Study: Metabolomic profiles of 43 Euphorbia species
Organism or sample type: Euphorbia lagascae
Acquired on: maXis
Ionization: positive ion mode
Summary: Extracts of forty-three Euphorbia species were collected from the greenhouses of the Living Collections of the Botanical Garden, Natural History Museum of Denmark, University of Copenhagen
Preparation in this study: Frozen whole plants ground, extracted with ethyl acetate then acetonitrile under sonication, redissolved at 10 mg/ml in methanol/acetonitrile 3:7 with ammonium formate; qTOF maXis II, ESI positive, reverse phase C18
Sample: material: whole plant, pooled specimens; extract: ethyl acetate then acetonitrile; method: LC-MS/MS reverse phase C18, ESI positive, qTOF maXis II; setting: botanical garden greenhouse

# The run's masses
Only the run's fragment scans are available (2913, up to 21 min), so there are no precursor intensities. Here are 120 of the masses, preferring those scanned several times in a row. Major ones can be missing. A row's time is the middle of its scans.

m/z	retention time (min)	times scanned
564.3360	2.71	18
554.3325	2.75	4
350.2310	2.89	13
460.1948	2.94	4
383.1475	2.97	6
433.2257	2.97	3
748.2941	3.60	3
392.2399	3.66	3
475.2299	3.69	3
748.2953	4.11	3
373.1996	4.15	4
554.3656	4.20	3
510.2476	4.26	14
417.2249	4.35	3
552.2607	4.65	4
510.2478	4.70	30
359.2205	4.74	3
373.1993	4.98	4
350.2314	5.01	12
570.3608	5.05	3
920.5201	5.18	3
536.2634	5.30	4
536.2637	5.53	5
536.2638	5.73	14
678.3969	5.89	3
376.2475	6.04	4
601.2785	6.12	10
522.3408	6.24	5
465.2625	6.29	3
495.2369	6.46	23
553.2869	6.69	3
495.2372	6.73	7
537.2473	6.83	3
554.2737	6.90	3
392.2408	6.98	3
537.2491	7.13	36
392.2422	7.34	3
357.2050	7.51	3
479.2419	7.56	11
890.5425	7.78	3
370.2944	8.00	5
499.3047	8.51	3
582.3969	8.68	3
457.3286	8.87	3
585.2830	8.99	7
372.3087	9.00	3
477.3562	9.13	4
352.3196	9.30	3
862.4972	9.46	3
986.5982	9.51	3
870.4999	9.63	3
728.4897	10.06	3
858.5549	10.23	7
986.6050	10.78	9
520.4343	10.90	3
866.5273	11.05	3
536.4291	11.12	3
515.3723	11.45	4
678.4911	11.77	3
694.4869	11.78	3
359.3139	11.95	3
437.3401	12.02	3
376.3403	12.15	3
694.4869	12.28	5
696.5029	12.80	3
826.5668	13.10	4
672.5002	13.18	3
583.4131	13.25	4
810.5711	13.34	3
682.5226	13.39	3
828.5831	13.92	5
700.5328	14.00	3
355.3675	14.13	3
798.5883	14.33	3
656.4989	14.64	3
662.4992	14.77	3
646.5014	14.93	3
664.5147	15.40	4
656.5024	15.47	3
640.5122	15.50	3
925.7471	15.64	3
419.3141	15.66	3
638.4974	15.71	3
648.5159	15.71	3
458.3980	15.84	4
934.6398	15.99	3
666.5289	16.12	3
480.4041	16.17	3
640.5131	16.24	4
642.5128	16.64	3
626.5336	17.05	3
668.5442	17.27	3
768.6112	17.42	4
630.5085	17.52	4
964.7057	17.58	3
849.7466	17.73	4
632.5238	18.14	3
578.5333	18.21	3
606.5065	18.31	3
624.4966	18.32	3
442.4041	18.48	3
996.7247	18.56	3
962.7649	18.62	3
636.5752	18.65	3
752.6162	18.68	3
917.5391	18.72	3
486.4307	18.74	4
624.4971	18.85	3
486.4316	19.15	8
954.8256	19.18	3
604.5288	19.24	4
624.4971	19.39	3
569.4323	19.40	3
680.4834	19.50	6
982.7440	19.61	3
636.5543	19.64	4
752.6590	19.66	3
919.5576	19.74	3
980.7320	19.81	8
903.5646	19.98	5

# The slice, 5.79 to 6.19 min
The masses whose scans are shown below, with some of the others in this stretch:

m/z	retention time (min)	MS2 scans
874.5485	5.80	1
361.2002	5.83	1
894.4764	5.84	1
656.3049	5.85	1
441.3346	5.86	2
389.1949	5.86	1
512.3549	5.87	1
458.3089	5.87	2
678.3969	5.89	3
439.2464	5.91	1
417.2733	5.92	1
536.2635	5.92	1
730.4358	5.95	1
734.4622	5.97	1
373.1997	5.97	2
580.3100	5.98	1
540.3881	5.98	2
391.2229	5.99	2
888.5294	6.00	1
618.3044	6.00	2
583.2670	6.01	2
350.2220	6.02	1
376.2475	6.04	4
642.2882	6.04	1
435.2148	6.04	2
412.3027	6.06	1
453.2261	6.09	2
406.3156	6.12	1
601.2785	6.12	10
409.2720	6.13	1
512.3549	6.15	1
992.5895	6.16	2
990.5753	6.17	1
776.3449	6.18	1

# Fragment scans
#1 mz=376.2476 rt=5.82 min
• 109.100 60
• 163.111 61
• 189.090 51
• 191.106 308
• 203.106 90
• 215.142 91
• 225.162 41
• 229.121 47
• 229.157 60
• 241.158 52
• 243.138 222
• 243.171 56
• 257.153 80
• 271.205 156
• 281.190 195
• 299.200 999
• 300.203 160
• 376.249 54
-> Likely formula C22H30O4 ([M+NH4]+, ion C22H34NO4+). (p = 0.99). Class: Prenol lipids.
Fragment ions:
  109.100: C8H13+
  163.111: C11H15O+
  189.090: C12H13O2+
  191.106: C12H15O2+
  203.106: C13H15O2+
  215.142: C15H19O+
  225.162: C17H21+
  229.121: C15H17O2+
  229.157: C16H21O+
  241.158: C17H21O+
  243.171: C17H23O+
  257.153: C17H21O2+
  271.205: C19H27O+
  299.200: C20H27O2+ loss of C2H7NO2
  376.249: C22H34NO4+ (precursor)

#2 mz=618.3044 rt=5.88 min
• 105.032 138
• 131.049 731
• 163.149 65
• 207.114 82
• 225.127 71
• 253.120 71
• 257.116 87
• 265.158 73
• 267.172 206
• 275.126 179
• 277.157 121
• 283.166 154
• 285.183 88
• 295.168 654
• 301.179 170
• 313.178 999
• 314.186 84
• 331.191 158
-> Likely formula C36H40O8 ([M+NH4]+, ion C36H44NO8+). (p = 0.98). Class: Prenol lipids.
Fragment ions:
  105.032: C7H5O+
  225.127: C16H17O+
  253.120: C17H17O2+
  257.116: C16H17O3+
  265.158: C19H21O+
  267.172: C19H23O+
  275.126: C16H19O4+
  277.157: C20H21O+
  283.166: C19H23O2+
  285.183: C19H25O2+
  295.168: C20H23O2+
  301.179: C19H25O3+
  313.178: C20H25O3+
  331.191: C23H25NO+•

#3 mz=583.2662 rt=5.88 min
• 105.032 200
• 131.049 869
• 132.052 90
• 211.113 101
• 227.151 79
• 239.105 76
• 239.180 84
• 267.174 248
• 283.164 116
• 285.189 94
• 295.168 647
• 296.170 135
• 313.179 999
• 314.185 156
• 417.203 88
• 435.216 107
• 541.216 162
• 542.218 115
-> Elutes with scan 2, and the two masses fit one molecule, C36H40O8, as [M+NH4]+ there and [M+H-H2O]+ here. That would make the ion C36H39O7+.
Fragment ions:
  105.032: C7H5O+
  131.049: C9H7O+
  239.105: C16H15O2+
  267.174: C19H23O+
  295.168: C20H23O2+
  417.203: C27H29O4+
  435.216: C27H31O5+
  541.216: C33H33O7+ loss of C3H6

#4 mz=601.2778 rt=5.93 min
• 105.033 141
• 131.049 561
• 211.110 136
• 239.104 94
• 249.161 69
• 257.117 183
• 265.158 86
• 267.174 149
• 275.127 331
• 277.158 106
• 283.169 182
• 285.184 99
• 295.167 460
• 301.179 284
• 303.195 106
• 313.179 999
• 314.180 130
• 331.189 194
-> Likely formula C36H40O8 ([M+H]+, ion C36H41O8+). (p = 0.93). Class: Prenol lipids.
Fragment ions:
  105.033: C7H5O+
  131.049: C9H7O+
  211.110: C15H15O+
  239.104: C16H15O2+
  249.161: C19H21+
  257.117: C16H17O3+
  275.127: C16H19O4+
  295.167: C20H23O2+
  301.179: C19H25O3+
  313.179: C20H25O3+
  331.189: C20H27O4+

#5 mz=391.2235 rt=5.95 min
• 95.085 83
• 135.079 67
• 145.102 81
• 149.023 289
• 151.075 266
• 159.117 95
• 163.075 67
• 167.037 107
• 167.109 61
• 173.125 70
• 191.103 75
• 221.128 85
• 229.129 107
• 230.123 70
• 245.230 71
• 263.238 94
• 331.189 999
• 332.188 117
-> By mass alone: 95.085 C7H11+. No formula scored well. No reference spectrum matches.

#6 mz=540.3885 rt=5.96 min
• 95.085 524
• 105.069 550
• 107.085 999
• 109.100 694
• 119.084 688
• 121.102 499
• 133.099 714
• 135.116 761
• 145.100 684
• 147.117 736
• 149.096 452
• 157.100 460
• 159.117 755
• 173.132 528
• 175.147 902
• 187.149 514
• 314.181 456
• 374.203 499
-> Likely formula C30H50O7 ([M+NH4]+, ion C30H54NO7+). (p = 0.88).
Fragment ions:
  95.085: C7H11+
  105.069: C8H9+
  107.085: C8H11+
  109.100: C8H13+
  119.084: C9H11+
  145.100: C11H13+
  157.100: C12H13+
  175.147: C13H19+

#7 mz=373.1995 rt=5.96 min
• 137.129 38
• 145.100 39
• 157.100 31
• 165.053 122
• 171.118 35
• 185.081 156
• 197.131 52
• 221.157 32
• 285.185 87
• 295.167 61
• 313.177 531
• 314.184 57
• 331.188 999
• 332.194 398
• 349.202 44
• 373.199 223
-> Likely formula C22H28O5 ([M+H]+, ion C22H29O5+). (p = 0.84).
Fragment ions:
  165.053: C9H9O3+
  197.131: C15H17+
  295.167: C20H23O2+ loss of C2H6O3
  313.177: C20H25O3+ loss of C2H4O2
  331.188: C20H27O4+ loss of C2H2O
  373.199: C22H29O5+ (precursor)

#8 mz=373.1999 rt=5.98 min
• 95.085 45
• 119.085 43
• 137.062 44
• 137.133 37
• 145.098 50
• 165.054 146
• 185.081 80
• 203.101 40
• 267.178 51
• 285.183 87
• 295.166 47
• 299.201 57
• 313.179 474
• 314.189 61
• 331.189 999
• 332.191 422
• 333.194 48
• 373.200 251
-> Likely formula C22H28O5 ([M+H]+, ion C22H29O5+). (p = 0.83).
Fragment ions:
  95.085: C7H11+
  119.085: C9H11+
  165.054: C9H9O3+
  285.183: C19H25O2+ loss of C3H4O3
  295.166: C20H23O2+ loss of C2H6O3
  313.179: C20H25O3+ loss of C2H4O2
  331.189: C20H27O4+ loss of C2H2O
  373.200: C22H29O5+ (precursor)

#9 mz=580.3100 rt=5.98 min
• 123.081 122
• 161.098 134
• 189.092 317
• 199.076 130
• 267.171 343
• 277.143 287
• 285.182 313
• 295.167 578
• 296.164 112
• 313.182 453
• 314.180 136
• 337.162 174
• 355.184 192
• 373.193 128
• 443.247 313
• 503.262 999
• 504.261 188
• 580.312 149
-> Ion formula C30H46NO10+; adduct and structure open. (p = 0.99). Class: Prenol lipids.
Fragment ions:
  267.171: C19H23O+
  277.143: C16H21O4+
  285.182: C19H25O2+
  295.167: C20H23O2+
  296.164: C19H22NO2+
  313.182: C13H29O8+
  314.180: C12H28NO8+
  337.162: C18H25O6+
  443.247: C22H37NO8+•
  503.262: C28H39O8+ loss of C2H7NO2
  580.312: C30H46NO10+ (precursor)

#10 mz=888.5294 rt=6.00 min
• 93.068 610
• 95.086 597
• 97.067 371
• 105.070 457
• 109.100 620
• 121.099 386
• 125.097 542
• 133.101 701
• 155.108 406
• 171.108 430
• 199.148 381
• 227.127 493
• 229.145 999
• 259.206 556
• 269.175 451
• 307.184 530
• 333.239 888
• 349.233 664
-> Ion formula probably C45H78NO16+. (p = 0.57).
Fragment ions:
  93.068: C7H9+
  109.100: C8H13+
  227.127: C12H19O4+
  229.145: C15H19NO+•
  269.175: C18H23NO+•
  333.239: C21H33O3+
  349.233: C21H33O4+

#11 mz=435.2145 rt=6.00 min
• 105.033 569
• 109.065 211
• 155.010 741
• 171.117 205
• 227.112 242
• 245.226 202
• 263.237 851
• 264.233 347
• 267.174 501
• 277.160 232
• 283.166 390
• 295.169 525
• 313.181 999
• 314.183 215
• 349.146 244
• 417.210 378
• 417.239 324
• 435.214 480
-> Ion formula probably C27H31O5+. A better scan would help confirm this.

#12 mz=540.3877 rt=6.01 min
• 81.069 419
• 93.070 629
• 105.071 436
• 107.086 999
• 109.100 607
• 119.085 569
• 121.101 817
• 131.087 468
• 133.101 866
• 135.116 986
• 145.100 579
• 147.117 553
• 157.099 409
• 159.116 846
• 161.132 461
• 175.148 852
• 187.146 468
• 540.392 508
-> By mass alone: 159.116 C12H15+, 145.100 C11H13+, 119.085 C9H11+, 109.100 C8H13+, 93.070 C7H9+, 81.069 C6H9+. No formula scored well. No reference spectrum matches.

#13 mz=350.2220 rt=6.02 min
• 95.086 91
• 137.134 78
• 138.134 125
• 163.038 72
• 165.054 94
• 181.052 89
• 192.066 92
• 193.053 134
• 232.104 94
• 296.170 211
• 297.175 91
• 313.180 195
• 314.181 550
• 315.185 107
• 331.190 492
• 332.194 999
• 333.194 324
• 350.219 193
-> Neutral losses: NH3 to 333.194. By mass alone: 95.086 C7H11+. No formula scored well. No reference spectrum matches.

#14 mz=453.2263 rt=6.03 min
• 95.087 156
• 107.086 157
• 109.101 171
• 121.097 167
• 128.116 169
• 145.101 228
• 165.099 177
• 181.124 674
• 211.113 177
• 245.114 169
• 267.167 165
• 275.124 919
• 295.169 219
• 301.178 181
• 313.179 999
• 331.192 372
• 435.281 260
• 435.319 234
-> Ion formula probably C27H33O6+. A better scan would help confirm this.

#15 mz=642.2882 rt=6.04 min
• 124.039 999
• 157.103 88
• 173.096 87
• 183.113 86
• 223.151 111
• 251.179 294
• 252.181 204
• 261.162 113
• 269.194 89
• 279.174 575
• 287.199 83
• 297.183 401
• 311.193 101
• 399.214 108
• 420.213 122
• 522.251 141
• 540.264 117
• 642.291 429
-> By mass alone: 124.039 C6H6NO2+. No formula scored well. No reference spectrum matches.

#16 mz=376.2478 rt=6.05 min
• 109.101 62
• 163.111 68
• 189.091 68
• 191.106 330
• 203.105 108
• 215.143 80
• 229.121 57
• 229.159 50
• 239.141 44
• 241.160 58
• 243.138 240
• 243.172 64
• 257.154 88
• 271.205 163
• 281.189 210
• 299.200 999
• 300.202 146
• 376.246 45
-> By mass alone: 163.111 C11H15O+, 109.101 C8H13+. No formula scored well. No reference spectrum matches.

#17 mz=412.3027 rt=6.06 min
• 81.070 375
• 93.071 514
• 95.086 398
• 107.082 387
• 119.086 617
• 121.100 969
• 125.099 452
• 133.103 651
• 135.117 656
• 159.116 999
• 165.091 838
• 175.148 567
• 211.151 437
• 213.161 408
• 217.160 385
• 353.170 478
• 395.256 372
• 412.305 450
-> By mass alone: 165.091 C10H13O2+, 159.116 C12H15+, 81.070 C6H9+. No formula scored well. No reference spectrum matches.

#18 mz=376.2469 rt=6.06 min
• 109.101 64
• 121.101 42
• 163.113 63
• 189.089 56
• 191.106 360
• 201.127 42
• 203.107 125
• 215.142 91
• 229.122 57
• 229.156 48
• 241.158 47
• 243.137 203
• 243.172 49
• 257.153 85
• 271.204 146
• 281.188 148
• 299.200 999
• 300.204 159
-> Likely formula C22H30O4 ([M+NH4]+, ion C22H34NO4+). (p = 0.99). Class: Prenol lipids.
Fragment ions:
  109.101: C8H13+
  189.089: C12H13O2+
  191.106: C12H15O2+
  201.127: C14H17O+
  215.142: C15H19O+
  229.122: C15H17O2+
  229.156: C16H21O+
  243.137: C16H19O2+
  243.172: C17H23O+
  257.153: C17H21O2+
  271.204: C19H27O+
  281.188: C20H25O+
  299.200: C20H27O2+ loss of C2H7NO2

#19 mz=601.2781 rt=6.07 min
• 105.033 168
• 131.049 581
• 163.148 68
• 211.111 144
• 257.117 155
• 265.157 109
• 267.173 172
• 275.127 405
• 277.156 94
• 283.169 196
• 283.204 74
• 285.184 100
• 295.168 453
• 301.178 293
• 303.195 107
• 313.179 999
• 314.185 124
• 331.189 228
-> Likely formula C36H40O8 ([M+H]+, ion C36H41O8+). (p = 0.93). Class: Prenol lipids.
Fragment ions:
  105.033: C7H5O+
  131.049: C9H7O+
  211.111: C15H15O+
  265.157: C19H21O+
  267.173: C19H23O+
  275.127: C16H19O4+
  277.156: C20H21O+
  283.204: C20H27O+
  285.184: C19H25O2+
  295.168: C20H23O2+
  301.178: C19H25O3+
  313.179: C20H25O3+
  331.189: C20H27O4+

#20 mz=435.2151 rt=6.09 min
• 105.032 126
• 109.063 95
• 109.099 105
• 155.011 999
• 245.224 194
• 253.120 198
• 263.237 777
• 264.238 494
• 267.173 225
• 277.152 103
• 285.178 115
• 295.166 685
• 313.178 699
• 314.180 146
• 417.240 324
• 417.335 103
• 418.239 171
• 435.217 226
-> Ion formula probably C27H31O5+. (p = 0.78).
Chance of each structure for C27H30O5 [M+H]+:
  CC12CCC(OC(=O)c3ccccc3)C(C)(COC(=O)c3ccccc3)C1CCCC2=O 13%
  none of these 87%
Fragment ions:
  105.032: C7H5O+
  109.063: C7H9O+
  253.120: C17H17O2+
  267.173: C19H23O+
  295.166: C20H23O2+
  313.178: C20H25O3+
  435.217: C27H31O5+ (precursor)

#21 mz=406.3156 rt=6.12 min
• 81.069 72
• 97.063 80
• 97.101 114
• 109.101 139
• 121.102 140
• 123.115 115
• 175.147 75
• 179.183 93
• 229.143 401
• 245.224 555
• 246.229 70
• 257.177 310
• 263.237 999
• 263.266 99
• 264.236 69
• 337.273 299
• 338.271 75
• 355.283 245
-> By mass alone: 123.115 C9H15+, 97.101 C7H13+, 81.069 C6H9+. No formula scored well. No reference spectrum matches.

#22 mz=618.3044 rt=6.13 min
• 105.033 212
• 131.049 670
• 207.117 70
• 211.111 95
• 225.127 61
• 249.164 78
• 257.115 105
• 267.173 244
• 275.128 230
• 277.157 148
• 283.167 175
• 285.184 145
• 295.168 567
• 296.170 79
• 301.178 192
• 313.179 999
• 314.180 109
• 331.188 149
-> Ion formula C36H44NO8+; adduct and structure open. (p = 1.00). Class: Prenol lipids.
Fragment ions:
  105.033: C7H5O+
  131.049: C9H7O+
  211.111: C15H15O+
  225.127: C16H17O+
  257.115: C16H17O3+
  267.173: C19H23O+
  275.128: C19H17NO+•
  277.157: C20H21O+
  283.167: C19H23O2+
  295.168: C20H23O2+
  301.178: C19H25O3+
  313.179: C20H25O3+
  331.188: C20H27O4+

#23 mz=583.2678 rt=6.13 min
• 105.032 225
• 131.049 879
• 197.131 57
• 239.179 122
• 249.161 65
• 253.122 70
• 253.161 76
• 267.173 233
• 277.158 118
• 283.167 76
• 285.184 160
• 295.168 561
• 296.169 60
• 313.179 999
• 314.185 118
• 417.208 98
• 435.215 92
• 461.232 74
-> This mass peaks at the same time as that of scan 2, and together they fit one molecule, C36H40O8, as [M+NH4]+ there and [M+H-H2O]+ here. The ion is then C36H39O7+.
Fragment ions:
  105.032: C7H5O+
  131.049: C9H7O+
  197.131: C15H17+
  249.161: C19H21+
  253.161: C11H25O6+
  267.173: C19H23O+
  277.158: C20H21O+
  283.167: C19H23O2+
  285.184: C19H25O2+
  295.168: C20H23O2+
  313.179: C20H25O3+
  435.215: C27H31O5+

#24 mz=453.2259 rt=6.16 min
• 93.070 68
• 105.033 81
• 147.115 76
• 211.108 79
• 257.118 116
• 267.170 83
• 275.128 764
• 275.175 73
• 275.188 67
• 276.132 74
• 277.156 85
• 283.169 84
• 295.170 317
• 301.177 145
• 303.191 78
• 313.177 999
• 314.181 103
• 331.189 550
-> Ion formula probably C27H33O6+. (p = 0.81).
Chance of each structure:
  CC1(O)CC(OC(=O)c2ccccc2)C2(C)C(CCC3OC32C)C1(C)C=CC1=CC(=O)OC1 as [M+H]+ 9%
  Scuterivulactone D, CC1(O)CC(OC(=O)c2ccccc2)C2(C)C(CCC(O)C2(C)O)C1(C)C=CC1=CC(=O)OC1 as [M+H-H2O]+ 5%
  CC1C(=O)CCC2C1(C)C(OC(=O)c1ccccc1)CC(C)(O)C2(C)C=CC1=CC(=O)OC1 as [M+H]+ 4%
  none of these 82%
Fragment ions:
  93.070: C7H9+
  105.033: C7H5O+
  277.156: C20H21O+
  301.177: C19H25O3+
  313.177: C20H25O3+
  331.189: C20H27O4+

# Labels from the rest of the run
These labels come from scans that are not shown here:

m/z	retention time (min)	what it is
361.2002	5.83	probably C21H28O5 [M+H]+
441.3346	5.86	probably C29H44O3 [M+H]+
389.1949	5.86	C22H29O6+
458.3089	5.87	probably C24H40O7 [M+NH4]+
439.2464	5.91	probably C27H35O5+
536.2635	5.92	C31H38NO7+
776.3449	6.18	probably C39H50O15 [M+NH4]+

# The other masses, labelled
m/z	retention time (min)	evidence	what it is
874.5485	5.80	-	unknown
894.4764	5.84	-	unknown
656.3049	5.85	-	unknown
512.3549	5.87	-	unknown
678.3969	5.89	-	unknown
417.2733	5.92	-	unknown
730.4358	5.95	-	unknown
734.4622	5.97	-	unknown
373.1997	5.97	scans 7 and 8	probably C22H28O5 [M+H]+
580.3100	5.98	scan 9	C30H46NO10+
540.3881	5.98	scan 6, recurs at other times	probably C30H50O7 [M+NH4]+ (perhaps background, or a peak's tail)
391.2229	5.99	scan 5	unknown
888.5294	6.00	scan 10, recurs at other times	tentatively C45H78NO16+ (perhaps background, or a peak's tail)
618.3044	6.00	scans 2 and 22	probably C36H40O8 [M+NH4]+
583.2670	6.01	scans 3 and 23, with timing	probably [M+H-H2O]+ of the molecule that gives 618.3044 (C36H40O8)
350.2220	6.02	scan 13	unknown
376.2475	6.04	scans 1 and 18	probably C22H30O4 [M+NH4]+
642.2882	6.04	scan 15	unknown
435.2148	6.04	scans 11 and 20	tentatively C27H31O5+
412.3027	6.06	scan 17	unknown
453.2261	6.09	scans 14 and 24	tentatively C27H33O6+
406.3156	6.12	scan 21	unknown
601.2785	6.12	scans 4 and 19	probably C36H40O8 [M+H]+
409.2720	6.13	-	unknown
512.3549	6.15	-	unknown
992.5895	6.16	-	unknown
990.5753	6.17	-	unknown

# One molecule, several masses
- At 6.00 min, 2 masses probably come from one molecule, C36H40O8: 618.3044 [M+NH4]+ and 583.2670 [M+H-H2O]+.